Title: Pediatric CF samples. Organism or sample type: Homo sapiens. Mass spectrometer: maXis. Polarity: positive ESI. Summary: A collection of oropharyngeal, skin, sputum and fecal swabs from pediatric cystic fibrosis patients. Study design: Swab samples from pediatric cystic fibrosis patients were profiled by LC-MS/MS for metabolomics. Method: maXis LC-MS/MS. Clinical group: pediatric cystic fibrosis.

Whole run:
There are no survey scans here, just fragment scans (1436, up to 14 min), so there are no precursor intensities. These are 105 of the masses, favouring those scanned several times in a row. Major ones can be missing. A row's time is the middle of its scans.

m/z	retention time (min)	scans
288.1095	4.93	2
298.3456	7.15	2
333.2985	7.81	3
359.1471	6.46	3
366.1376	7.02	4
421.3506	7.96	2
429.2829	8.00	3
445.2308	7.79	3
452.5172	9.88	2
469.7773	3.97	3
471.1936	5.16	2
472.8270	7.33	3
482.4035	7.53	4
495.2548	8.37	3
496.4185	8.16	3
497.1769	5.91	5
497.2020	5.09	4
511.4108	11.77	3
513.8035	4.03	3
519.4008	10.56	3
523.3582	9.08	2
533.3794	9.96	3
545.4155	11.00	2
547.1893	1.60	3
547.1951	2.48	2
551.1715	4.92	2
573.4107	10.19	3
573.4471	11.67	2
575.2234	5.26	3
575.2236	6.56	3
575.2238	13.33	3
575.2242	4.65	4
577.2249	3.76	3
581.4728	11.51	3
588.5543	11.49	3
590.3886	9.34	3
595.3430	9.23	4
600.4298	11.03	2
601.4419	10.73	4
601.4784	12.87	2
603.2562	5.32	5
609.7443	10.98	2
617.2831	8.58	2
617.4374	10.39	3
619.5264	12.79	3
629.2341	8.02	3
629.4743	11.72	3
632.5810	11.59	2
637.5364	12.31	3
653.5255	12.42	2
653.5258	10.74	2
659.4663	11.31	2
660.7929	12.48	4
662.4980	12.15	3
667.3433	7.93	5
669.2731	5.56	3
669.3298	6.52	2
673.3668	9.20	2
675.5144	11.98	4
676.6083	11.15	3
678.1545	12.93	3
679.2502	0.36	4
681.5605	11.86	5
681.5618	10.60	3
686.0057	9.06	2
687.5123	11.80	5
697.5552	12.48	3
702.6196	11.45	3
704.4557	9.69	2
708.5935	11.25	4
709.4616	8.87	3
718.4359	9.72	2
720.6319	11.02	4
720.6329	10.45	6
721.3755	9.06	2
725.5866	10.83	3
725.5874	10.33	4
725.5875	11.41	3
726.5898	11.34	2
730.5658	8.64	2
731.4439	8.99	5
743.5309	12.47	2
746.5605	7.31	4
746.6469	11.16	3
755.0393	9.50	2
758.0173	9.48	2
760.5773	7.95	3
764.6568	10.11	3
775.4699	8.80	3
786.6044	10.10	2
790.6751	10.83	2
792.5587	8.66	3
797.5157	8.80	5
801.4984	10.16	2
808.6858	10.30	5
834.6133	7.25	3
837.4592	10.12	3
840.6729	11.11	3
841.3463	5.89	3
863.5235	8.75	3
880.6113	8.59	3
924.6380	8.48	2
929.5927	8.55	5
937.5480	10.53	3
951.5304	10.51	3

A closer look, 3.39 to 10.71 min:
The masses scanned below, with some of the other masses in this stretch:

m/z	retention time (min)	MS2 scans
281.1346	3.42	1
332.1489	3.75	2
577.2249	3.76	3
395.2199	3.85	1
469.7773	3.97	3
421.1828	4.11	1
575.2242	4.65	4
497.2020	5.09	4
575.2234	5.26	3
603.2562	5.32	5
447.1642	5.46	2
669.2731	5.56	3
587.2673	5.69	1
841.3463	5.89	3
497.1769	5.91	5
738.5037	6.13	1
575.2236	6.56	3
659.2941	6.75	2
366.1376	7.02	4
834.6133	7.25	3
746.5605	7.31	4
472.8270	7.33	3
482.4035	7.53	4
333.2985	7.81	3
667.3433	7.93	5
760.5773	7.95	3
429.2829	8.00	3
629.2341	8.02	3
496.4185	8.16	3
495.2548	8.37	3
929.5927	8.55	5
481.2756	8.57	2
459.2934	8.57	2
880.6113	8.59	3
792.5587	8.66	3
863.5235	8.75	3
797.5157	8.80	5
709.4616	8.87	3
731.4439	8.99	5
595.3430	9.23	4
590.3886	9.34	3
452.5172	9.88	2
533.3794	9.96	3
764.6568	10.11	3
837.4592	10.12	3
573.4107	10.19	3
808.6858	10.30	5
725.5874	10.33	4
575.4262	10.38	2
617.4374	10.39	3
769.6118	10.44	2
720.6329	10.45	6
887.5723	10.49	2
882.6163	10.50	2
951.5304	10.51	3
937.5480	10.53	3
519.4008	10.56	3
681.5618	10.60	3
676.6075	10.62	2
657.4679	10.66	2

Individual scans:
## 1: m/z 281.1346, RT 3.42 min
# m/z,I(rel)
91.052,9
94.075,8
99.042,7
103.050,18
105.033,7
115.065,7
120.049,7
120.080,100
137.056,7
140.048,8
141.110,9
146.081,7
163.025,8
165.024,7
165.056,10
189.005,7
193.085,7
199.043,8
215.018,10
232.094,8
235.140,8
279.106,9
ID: By mass alone: 146.081 C6H12NO3+, 120.080 C8H10N+, 103.050 C3H7N2O2+.

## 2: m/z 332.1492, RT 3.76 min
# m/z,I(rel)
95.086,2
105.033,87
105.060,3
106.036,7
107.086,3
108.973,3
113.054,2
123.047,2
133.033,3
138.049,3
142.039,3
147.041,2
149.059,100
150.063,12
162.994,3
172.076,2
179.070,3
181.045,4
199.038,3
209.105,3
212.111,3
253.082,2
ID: [M+NH4]+ of C18H18O5: Diethylene glycol dibenzoate, O=C(OCCOCCOC(=O)c1ccccc1)c1ccccc1. Class: Benzene and substituted derivatives.
Ranked candidates for C18H18O5 [M+NH4]+: Diethylene glycol dibenzoate, O=C(OCCOCCOC(=O)c1ccccc1)c1ccccc1, p=0.94; not listed, p=0.06

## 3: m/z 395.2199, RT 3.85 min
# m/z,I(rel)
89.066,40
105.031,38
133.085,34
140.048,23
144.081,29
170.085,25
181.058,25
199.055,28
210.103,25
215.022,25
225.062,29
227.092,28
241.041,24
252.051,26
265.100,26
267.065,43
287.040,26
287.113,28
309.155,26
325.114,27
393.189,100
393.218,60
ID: By mass alone: 144.081 C10H10N+.

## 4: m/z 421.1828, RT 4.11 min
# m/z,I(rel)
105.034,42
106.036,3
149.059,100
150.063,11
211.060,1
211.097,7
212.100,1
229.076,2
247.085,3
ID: Best ion formula, uncertain: C22H29O8+.

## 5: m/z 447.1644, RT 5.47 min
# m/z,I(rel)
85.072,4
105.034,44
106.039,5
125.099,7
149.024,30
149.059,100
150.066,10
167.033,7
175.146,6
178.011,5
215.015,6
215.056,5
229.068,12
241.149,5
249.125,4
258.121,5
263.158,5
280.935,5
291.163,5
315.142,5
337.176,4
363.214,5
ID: Composition C23H27O9+; not identified further. This ion alone may not settle the call.

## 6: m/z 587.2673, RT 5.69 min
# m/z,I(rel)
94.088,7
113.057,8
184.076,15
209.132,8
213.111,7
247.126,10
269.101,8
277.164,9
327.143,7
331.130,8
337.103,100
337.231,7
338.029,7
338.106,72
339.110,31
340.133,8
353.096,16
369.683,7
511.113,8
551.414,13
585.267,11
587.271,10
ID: Unknown.

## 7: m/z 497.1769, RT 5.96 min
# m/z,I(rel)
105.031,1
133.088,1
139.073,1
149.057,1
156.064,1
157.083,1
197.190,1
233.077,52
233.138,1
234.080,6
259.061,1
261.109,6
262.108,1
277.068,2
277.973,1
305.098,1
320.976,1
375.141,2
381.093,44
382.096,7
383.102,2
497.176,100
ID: Likely formula C25H30O9 ([M+Na]+, ion C25H30NaO9+). Class: Benzene and substituted derivatives.

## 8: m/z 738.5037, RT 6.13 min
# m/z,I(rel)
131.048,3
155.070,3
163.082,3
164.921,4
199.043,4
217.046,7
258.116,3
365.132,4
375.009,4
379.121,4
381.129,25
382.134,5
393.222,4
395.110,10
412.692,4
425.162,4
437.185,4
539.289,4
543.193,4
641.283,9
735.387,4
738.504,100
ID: By mass alone: 155.070 C8H11O3+.

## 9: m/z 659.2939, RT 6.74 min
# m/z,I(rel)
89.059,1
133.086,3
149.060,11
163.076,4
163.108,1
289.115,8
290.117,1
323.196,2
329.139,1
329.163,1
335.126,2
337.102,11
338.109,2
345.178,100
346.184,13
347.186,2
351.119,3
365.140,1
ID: Tentative formulas, best first: C37H43N2O9+ 0.08.

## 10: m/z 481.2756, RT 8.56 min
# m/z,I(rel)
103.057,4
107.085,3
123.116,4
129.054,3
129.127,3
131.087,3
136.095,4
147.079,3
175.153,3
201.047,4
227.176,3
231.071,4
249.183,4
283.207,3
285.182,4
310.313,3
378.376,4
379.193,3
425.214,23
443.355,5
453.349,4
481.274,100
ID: Likely formula C24H42O8 ([M+Na]+, ion C24H42NaO8+). This ion alone may not settle the call.

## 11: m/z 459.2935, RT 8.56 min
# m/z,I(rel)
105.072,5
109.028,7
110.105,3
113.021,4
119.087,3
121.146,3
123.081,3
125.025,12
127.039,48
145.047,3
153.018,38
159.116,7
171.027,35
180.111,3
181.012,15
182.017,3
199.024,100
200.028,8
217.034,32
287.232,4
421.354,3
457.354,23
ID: Appears at about the same time as scan 10, and the two masses fit one molecule, C24H42O8, as [M+Na]+ there and [M+H]+ here. So this ion is probably C24H43O8+.
Ranked candidates for C24H42O8 [M+H]+: tetrabutyl butane-1,2,3,4-tetracarboxylate, CCCCOC(=O)CC(C(=O)OCCCC)C(CC(=O)OCCCC)C(=O)OCCCC, p=0.09; tetrakis(2-methylpropyl) butane-1,2,3,4-tetracarboxylate, CC(C)COC(=O)CC(C(=O)OCC(C)C)C(CC(=O)OCC(C)C)C(=O)OCC(C)C, p=0.04; not listed, p=0.87

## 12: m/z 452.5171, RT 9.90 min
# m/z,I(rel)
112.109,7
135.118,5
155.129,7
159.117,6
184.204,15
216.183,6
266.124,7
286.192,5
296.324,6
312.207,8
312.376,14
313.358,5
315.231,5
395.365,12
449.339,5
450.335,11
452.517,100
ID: Best ion formula, uncertain: C31H66N+. A better scan would help confirm this.

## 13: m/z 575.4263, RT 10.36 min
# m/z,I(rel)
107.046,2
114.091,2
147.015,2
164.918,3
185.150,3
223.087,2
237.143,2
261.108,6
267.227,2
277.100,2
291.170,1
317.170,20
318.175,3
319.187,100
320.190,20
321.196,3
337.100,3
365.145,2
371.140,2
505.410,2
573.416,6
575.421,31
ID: Best ion formula, uncertain: C33H60NaO6+.

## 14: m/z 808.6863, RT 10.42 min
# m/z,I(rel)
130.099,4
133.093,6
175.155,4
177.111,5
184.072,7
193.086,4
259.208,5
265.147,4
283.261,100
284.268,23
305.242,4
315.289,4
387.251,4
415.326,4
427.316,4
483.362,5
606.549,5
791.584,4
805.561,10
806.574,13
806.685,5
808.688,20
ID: [M+NH4]+ of C45H90O10; a weak lead is CCCCCCCCCCCCCCCC(=O)OCCOCCOCCOCCOCCOCCOCCOCCOCCCCCCCCCCCCC or something close to it. A better scan would help confirm this.

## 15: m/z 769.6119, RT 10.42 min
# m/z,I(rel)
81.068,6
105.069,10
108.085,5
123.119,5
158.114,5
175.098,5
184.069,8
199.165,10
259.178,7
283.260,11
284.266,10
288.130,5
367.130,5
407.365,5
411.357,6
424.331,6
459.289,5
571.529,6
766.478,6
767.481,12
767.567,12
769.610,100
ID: Best ion formula, uncertain: C40H85N2O11+. This ion alone may not settle the call.

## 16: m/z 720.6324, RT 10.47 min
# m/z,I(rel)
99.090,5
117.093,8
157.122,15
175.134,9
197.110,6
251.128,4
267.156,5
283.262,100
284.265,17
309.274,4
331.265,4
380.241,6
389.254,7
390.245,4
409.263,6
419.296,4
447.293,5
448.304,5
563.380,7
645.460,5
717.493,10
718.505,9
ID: By mass alone: 157.122 C9H17O2+. Tentative formulas, best first: C41H86NO8+ 0.26.

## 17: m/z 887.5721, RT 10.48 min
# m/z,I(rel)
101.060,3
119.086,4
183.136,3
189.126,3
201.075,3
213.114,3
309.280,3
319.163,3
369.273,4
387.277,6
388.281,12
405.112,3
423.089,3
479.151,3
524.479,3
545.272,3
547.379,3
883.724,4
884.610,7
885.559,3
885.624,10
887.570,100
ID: By mass alone: 119.086 C9H11+, 101.060 C5H9O2+.

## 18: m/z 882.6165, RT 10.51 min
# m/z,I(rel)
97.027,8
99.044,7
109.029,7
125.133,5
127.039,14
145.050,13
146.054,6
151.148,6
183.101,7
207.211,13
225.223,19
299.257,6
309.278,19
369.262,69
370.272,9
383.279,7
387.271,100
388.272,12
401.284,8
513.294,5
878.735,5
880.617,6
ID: By mass alone: 151.148 C11H19+, 127.039 C6H7O3+.

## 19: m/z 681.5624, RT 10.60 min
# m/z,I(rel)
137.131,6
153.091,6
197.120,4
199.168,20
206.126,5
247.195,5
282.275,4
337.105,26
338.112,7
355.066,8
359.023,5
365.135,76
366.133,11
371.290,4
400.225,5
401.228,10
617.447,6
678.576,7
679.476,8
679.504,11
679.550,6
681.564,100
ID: By mass alone: 153.091 C9H13O2+, 137.131 C10H17+.

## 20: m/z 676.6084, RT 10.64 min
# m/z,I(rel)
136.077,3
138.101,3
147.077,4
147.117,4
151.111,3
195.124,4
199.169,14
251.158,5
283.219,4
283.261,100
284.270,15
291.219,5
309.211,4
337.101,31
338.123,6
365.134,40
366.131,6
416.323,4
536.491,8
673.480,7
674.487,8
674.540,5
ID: [M+NH4]+ of C39H78O7; a weak lead is CCCCCCCCCCCCCCCC(=O)OCCOCCOCCOCCOCCOCCCCCCCCCCCCC or something close to it.

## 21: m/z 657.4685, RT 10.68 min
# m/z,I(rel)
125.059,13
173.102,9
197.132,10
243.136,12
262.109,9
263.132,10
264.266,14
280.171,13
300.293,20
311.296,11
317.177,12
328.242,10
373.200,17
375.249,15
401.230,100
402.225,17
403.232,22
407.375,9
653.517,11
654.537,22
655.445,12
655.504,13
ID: Best ion formula, uncertain: C40H65O7+. A better scan would help confirm this.

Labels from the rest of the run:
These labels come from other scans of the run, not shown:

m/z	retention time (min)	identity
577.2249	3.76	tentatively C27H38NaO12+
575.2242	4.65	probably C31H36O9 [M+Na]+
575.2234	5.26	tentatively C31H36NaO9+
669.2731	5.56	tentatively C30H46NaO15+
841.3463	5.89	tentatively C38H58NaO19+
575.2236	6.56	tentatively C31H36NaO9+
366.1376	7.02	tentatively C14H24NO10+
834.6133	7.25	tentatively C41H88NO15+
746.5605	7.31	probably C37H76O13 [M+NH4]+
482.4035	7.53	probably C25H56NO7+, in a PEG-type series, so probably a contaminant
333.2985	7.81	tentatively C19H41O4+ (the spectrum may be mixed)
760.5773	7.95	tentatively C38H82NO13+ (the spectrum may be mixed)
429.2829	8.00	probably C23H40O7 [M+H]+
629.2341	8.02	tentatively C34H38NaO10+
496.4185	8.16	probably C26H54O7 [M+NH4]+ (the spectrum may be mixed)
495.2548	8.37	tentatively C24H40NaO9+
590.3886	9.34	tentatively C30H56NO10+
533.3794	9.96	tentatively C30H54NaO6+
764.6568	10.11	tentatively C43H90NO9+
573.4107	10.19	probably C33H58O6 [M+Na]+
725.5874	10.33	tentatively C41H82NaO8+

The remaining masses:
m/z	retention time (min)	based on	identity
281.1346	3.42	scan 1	unassigned
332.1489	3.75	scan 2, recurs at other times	Diethylene glycol dibenzoate, C18H18O5 [M+NH4]+, usually a lab contaminant (perhaps background, or a peak's tail)
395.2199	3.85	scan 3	unassigned
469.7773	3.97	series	likely an ethoxylated polymer, in a series 44.026 Da apart in neutral mass
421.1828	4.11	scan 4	tentatively C22H29O8+
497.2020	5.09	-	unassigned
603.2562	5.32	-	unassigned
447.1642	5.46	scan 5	probably C23H27O9+
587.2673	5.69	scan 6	unassigned
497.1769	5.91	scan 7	probably C25H30O9 [M+Na]+
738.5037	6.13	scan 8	unassigned
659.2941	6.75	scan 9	unassigned
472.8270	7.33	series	likely an ethoxylated polymer, in a series 44.026 Da apart in neutral mass
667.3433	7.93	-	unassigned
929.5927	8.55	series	likely an ethoxylated polymer, in a series 44.026 Da apart in neutral mass
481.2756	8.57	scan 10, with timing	probably [M+Na]+ of the molecule that gives 459.2934 (C24H42O8)
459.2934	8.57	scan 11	probably C24H42O8 [M+H]+
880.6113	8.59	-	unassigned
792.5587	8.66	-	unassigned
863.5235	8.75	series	likely an ethoxylated polymer, in a series 44.026 Da apart in neutral mass
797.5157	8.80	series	likely an ethoxylated polymer, in a series 44.026 Da apart in neutral mass
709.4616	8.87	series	likely an ethoxylated polymer, in a series 44.026 Da apart in neutral mass
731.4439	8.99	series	likely an ethoxylated polymer, in a series 44.026 Da apart in neutral mass
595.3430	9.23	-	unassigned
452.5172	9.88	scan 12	tentatively C31H66N+
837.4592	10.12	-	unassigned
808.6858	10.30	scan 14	tentatively CCCCCCCCCCCCCCCC(=O)OCCOCCOCCOCCOCCOCCOCCOCCOCCCCCCCCCCCCC or an isomer, C45H90O10 [M+NH4]+, usually a lab contaminant
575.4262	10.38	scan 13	tentatively C33H60NaO6+
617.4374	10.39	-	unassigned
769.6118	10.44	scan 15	tentatively C40H85N2O11+
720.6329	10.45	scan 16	unassigned
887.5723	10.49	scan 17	unassigned
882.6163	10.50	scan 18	unassigned
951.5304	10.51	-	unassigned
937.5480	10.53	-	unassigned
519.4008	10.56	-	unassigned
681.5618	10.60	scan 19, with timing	probably [M+Na]+ of the molecule that gives 676.6075 (C39H78O7), usually a lab contaminant
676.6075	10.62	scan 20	tentatively CCCCCCCCCCCCCCCC(=O)OCCOCCOCCOCCOCCOCCCCCCCCCCCCC or an isomer, C39H78O7 [M+NH4]+, usually a lab contaminant
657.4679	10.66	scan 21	tentatively C40H65O7+

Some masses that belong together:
- At 8.57 min, 2 masses probably come from one molecule, C24H42O8: 459.2934 [M+H]+ and 481.2756 [M+Na]+.
- At 10.62 min, 2 masses probably come from one molecule, tentatively CCCCCCCCCCCCCCCC(=O)OCCOCCOCCOCCOCCOCCCCCCCCCCCCC or an isomer (C39H78O7), usually a lab contaminant: 676.6075 [M+NH4]+ and 681.5618 [M+Na]+.